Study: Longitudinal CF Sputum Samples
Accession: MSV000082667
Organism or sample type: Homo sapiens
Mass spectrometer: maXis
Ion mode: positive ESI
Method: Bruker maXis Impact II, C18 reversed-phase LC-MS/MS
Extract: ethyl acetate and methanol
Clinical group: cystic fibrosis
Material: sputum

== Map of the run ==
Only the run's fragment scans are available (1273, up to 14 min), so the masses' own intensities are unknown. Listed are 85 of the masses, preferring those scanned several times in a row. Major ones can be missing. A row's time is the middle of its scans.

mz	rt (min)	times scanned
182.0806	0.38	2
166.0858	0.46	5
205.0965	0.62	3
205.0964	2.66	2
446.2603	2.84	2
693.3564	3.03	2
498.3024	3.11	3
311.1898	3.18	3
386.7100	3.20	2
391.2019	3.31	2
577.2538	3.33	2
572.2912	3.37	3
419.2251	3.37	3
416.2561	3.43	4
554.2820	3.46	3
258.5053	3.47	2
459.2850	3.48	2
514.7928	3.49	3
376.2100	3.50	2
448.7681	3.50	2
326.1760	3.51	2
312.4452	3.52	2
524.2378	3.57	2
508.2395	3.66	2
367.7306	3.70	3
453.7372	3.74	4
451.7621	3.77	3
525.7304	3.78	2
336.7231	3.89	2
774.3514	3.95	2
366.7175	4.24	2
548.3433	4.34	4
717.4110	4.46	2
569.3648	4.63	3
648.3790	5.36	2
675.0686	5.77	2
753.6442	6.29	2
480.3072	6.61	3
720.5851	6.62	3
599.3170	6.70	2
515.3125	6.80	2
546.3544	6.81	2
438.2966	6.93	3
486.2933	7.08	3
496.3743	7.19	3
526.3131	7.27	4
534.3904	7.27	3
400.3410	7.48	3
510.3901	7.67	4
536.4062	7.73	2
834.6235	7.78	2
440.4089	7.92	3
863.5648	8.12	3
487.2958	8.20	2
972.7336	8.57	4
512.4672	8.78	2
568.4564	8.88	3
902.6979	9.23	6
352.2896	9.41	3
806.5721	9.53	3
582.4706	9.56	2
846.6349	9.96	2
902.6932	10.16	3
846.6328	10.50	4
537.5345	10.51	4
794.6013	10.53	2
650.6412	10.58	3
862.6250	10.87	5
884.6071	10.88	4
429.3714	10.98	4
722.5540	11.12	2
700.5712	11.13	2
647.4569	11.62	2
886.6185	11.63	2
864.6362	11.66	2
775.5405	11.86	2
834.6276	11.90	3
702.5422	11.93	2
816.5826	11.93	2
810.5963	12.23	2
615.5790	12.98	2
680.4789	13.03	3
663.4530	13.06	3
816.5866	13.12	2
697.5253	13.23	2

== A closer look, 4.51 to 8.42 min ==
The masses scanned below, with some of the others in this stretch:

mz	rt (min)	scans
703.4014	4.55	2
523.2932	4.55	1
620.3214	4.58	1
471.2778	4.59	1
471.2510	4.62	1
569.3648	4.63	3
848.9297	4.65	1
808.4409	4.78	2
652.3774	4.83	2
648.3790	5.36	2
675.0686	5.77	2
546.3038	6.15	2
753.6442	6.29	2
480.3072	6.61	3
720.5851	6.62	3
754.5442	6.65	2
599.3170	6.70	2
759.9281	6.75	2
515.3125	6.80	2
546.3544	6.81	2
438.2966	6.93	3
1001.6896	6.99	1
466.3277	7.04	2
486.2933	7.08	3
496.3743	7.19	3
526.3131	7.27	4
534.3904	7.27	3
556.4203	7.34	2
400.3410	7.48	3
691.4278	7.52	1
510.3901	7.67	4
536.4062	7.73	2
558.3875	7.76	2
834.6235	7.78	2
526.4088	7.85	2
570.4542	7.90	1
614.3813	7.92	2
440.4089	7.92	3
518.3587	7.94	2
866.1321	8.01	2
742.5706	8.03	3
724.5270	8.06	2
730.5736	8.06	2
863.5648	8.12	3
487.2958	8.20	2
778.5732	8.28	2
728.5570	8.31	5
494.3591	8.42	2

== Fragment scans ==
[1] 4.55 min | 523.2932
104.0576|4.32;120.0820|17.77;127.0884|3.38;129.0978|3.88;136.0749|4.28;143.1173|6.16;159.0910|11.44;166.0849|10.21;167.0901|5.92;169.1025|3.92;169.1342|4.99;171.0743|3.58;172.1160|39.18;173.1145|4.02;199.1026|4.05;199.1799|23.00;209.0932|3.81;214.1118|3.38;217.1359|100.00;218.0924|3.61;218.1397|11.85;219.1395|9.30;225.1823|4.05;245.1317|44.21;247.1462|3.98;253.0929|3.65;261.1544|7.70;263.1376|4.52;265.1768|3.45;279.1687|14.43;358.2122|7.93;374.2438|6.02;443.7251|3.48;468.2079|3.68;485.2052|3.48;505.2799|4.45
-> Best ion formula, uncertain: C26H43N4O5S+.
Peak assignments: 505.2799 C26H41N4O4S+ (loss of H2O) | 358.2122 C20H28N3O3+ (loss of C6H15NO2S) | 279.1687 C15H23N2O3+ | 263.1376 C14H19N2O3+ | 261.1544 C10H21N4O4+ | 217.1359 C10H21N2OS+ | 199.1799 C11H23N2O+ | 199.1026 C4H15N4O5+ | 172.1160 C9H18NS+ | 167.0901 C6H15O5+ | 166.0849 C9H12NO2+ | 159.0910 C10H11N2+ | 143.1173 C7H15N2O+ | 136.0749 C8H10NO+

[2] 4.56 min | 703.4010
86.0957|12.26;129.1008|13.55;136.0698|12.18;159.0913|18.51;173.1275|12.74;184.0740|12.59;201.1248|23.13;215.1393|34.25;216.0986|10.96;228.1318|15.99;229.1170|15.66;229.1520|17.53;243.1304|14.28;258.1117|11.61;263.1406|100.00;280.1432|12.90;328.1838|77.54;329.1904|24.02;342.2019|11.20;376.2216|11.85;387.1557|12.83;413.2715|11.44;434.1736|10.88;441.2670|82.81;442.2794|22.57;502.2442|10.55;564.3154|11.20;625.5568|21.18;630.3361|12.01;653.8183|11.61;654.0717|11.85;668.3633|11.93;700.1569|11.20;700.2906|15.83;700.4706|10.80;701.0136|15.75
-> Best ion formula, uncertain: C35H55N6O9+.
Peak assignments: 668.3633 C35H50N5O8+ (loss of H2O + NH3) | 630.3361 C33H48N3O9+ (loss of C2H7N3) | 564.3154 C30H46NO9+ (loss of C5H9N5) | 502.2442 C27H36NO8+ | 434.1736 C15H26N6O9+• | 387.1557 C20H23N2O6+ | 376.2216 C20H30N3O4+ | 342.2019 C16H28N3O5+ | 280.1432 C17H18N3O+ | 263.1406 C17H17N3+• | 258.1117 C15H16NO3+ | 243.1304 C6H19N4O6+ | 229.1170 C10H17N2O4+ | 228.1318 C8H16N6O2+• | 215.1393 C10H19N2O3+ | 201.1248 C12H15N3+• | 173.1275 C8H17N2O2+ | 159.0913 C10H11N2+ | 86.0957 C5H12N+

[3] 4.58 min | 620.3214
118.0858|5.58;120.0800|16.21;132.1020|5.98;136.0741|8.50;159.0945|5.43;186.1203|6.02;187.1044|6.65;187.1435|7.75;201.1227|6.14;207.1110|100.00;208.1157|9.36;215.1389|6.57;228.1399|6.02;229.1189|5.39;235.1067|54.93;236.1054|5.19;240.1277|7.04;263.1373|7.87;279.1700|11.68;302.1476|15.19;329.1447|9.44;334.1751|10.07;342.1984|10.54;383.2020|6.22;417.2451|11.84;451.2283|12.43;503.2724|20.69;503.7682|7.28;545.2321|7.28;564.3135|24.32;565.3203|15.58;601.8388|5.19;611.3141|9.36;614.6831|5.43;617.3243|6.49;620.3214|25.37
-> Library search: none. Formula: undetermined. Fragments with one fitting formula: 132.1020 C6H14NO2+, 120.0800 C8H10N+, 118.0858 C5H12NO2+. Commonly read as 120.0800 (phenylalanine immonium), though other structures fit.

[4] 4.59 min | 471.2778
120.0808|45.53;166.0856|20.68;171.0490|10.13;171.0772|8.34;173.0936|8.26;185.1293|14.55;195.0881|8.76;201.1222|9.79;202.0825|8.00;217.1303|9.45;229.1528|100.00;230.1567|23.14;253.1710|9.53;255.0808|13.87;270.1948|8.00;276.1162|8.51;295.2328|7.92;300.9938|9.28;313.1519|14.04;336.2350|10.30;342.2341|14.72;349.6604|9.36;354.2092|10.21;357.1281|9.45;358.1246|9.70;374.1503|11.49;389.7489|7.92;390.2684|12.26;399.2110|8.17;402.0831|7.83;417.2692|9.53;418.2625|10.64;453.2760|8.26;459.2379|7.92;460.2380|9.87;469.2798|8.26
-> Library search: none. Formula: undetermined. Neutral losses: C5H7NO3 to 342.2341. Fragments with one fitting formula: 120.0808 C8H10N+. Commonly read as 120.0808 (phenylalanine immonium), though other structures fit.

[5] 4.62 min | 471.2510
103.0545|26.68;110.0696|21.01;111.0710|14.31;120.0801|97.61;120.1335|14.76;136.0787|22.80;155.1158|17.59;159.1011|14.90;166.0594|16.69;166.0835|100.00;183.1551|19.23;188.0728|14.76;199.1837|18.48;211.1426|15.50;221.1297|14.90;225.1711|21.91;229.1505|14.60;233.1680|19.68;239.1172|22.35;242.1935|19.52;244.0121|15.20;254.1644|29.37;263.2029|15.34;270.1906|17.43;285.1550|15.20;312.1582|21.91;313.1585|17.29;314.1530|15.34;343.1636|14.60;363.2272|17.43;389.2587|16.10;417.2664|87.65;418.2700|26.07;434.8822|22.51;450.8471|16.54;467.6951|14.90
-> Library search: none. Formula: undetermined. Fragments with one fitting formula: 120.0801 C8H10N+, 103.0545 C8H7+. Commonly read as 120.0801 (phenylalanine immonium), though other structures fit.

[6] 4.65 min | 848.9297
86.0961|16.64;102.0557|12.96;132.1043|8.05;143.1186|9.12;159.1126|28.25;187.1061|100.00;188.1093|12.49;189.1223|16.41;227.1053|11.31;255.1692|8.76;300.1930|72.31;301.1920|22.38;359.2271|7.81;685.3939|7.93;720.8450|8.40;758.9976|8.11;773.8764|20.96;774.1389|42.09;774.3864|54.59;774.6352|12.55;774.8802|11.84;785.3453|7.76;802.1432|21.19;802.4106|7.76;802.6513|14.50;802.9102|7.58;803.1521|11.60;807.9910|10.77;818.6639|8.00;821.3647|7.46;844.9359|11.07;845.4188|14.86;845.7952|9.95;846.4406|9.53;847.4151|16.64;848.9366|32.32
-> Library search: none. Formula: undetermined. Fragments with one fitting formula: 102.0557 C4H8NO2+, 86.0961 C5H12N+. Commonly read as 86.0961 (leucine or isoleucine immonium), though other structures fit.

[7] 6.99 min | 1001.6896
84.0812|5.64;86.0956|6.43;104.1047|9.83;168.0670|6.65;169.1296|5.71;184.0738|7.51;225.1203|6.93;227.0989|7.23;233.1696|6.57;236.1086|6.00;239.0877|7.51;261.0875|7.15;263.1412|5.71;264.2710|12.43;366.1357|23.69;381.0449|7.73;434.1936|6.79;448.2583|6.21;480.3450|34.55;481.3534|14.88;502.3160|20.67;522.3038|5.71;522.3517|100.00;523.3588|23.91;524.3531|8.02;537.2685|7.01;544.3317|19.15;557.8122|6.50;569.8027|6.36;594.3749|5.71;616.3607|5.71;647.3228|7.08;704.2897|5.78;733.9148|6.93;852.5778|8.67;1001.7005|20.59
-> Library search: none. Formula: undetermined. Fragments with one fitting formula: 86.0956 C5H12N+, 84.0812 C5H10N+.

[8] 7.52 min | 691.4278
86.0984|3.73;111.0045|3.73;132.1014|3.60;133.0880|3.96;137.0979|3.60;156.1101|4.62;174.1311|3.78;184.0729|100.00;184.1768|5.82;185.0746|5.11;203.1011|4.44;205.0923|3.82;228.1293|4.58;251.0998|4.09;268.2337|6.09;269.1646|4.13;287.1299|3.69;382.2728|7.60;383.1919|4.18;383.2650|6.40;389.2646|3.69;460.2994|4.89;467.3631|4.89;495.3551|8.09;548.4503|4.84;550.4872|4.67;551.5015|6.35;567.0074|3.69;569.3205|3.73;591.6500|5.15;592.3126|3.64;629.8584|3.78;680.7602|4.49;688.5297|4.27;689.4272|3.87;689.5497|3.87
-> Likely the lipid PS 28:3 (C34H60NO10P, [M+NH4]+).
Peak assignments: 548.4503 C30H62NO7+ (loss of C4H2NO3P) | 467.3631 C28H52O3P+ | 460.2994 C20H47NO8P+ | 203.1011 C8H15N2O4+

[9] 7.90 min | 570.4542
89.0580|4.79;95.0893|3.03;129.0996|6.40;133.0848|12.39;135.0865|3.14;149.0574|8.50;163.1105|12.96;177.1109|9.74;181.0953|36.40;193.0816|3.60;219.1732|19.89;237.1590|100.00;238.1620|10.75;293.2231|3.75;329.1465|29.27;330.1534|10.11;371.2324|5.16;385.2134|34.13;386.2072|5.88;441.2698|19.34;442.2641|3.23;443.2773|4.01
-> Best ion formula, uncertain: C29H64NO9+. This spectrum alone may not be enough to confirm it.

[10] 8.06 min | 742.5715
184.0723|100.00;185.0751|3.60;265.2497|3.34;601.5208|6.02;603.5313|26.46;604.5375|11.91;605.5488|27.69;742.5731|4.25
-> Level 3: PC O-34:3 | C42H80NO7P | [M+H]+.
Peak assignments: 742.5731 precursor | 605.5488 C39H73O4+ (loss of C3H8NO3P) | 603.5313 C39H71O4+ (loss of C3H10NO3P) | 601.5208 C39H69O4+

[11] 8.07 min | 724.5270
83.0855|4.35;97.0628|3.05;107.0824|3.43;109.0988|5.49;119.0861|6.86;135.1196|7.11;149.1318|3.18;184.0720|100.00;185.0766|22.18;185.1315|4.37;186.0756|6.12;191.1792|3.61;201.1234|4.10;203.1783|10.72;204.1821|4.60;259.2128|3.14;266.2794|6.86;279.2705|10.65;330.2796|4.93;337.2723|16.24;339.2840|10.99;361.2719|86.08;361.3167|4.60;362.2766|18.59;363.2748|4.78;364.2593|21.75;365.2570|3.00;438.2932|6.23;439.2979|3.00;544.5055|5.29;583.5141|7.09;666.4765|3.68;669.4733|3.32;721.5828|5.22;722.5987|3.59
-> Ion formula C41H75NO7P+; adduct and structure open. Likely class: Glycerophospholipids.
Peak assignments: 544.5055 C36H66NO2+ (loss of C5H9O5P) | 364.2593 C18H39NO4P+ | 361.2719 C23H37O3+ | 337.2723 C21H37O3+ | 330.2796 C22H36NO+ | 203.1783 C15H23+ | 185.1315 C14H17+ | 119.0861 C9H11+ | 83.0855 C6H11+

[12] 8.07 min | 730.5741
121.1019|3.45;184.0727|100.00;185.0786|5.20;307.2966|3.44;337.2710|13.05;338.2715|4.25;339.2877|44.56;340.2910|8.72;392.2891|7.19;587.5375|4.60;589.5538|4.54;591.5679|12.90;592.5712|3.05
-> Ion formula C41H81NO7P+; adduct and structure open. Likely class: Glycerophospholipids.
Peak assignments: 591.5679 C39H75O3+ (loss of C2H6NO4P) | 589.5538 C39H73O3+ (loss of C2H8NO4P) | 587.5375 C39H71O3+ | 392.2891 C20H43NO4P+ | 339.2877 C21H39O3+ | 337.2710 C21H37O3+

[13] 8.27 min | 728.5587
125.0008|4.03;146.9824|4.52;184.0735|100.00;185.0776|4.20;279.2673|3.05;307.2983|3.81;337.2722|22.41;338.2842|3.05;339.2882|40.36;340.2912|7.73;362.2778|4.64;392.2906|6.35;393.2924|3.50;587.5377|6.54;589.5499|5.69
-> Ion formula C41H79NO7P+; adduct and structure open. Likely class: Glycerophospholipids.
Peak assignments: 587.5377 C39H71O3+ (loss of C2H8NO4P) | 392.2906 C20H43NO4P+ | 339.2882 C21H39O3+ | 337.2722 C21H37O3+

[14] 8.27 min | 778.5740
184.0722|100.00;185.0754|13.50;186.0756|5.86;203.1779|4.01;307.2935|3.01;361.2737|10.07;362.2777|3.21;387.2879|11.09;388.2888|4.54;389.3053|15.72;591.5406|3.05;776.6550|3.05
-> Ion formula C45H81NO7P+; adduct and structure open.
Peak assignments: 389.3053 C25H41O3+ | 387.2879 C25H39O3+ | 361.2737 C23H37O3+ | 203.1779 C15H23+

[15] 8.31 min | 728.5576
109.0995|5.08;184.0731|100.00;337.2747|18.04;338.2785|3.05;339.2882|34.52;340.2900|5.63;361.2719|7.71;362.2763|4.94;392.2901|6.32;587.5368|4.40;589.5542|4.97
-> Ion formula C41H79NO7P+; adduct and structure open. Likely class: Glycerophospholipids.
Peak assignments: 589.5542 C39H73O3+ (loss of C2H6NO4P) | 587.5368 C39H71O3+ (loss of C2H8NO4P) | 392.2901 C20H43NO4P+ | 361.2719 C23H37O3+ | 339.2882 C21H39O3+ | 337.2747 C21H37O3+

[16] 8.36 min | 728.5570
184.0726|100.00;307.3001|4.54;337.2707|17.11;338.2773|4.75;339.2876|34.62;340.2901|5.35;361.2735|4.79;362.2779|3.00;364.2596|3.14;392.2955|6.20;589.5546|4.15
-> Ion formula C41H79NO7P+; adduct and structure open. Likely class: Glycerophospholipids.
Peak assignments: 589.5546 C39H73O3+ (loss of C2H6NO4P) | 392.2955 C27H38NO+ | 361.2735 C23H37O3+ | 339.2876 C21H39O3+ | 337.2707 C21H37O3+ | 307.3001 C21H39O+

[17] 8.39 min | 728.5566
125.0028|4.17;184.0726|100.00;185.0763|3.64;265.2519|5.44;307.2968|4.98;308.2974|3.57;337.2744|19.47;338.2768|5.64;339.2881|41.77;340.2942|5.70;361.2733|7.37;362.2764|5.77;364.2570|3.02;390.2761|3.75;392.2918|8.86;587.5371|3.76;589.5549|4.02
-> Ion formula C41H79NO7P+; adduct and structure open.
Peak assignments: 589.5549 C39H73O3+ (loss of C2H6NO4P) | 361.2733 C23H37O3+ | 339.2881 C21H39O3+ | 337.2744 C21H37O3+ | 307.2968 C21H39O+ | 265.2519 C18H33O+

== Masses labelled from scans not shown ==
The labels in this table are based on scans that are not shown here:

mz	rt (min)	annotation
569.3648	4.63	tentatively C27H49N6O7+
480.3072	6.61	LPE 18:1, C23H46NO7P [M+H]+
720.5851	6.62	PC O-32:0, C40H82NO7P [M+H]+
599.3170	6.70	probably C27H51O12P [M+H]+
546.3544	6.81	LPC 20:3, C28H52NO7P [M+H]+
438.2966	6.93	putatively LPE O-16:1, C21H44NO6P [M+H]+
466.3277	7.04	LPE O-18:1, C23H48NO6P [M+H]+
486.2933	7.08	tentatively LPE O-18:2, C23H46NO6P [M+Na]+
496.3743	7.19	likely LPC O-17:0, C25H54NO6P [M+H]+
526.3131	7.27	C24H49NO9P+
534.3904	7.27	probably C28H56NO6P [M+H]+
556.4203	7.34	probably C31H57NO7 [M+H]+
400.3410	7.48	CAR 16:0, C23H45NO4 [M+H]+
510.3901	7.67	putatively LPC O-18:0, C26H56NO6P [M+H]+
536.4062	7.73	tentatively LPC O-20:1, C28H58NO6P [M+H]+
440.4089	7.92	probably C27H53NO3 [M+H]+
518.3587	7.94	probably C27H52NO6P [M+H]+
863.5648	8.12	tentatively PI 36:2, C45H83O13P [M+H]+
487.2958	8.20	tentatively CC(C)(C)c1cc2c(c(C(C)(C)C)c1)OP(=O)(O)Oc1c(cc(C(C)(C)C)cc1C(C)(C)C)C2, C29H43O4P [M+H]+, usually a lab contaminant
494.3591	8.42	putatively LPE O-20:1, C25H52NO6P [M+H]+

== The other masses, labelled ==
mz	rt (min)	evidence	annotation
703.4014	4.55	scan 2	tentatively C35H55N6O9+
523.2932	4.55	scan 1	tentatively C26H43N4O5S+
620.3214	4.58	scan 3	not assigned
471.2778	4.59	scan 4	not assigned
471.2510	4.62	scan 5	not assigned
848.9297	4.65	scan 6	not assigned
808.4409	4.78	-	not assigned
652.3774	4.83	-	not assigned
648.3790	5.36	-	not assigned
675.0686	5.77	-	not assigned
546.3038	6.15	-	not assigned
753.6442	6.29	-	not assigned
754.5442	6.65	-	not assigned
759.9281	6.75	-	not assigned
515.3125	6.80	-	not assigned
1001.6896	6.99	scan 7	not assigned
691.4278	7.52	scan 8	likely PS 28:3, C34H60NO10P [M+NH4]+
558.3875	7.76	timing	probably [M+Na]+ of the molecule that gives 536.4062 (tentatively LPC O-20:1)
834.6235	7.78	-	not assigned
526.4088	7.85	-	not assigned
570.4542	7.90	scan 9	tentatively C29H64NO9+
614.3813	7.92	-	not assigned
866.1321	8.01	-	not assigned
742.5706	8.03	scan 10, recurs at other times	PC O-34:3, C42H80NO7P [M+H]+ (perhaps background, or a peak's tail)
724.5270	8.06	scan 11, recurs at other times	C41H75NO7P+ (perhaps background, or a peak's tail)
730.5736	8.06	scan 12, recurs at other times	C41H81NO7P+ (perhaps background, or a peak's tail)
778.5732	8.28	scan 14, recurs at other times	C45H81NO7P+ (perhaps background, or a peak's tail)
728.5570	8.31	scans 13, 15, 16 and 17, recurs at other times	C41H79NO7P+ (perhaps background, or a peak's tail)

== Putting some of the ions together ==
- At 7.73 min, 2 masses probably come from one molecule, tentatively LPC O-20:1 (C28H58NO6P): 536.4062 [M+H]+ and 558.3875 [M+Na]+.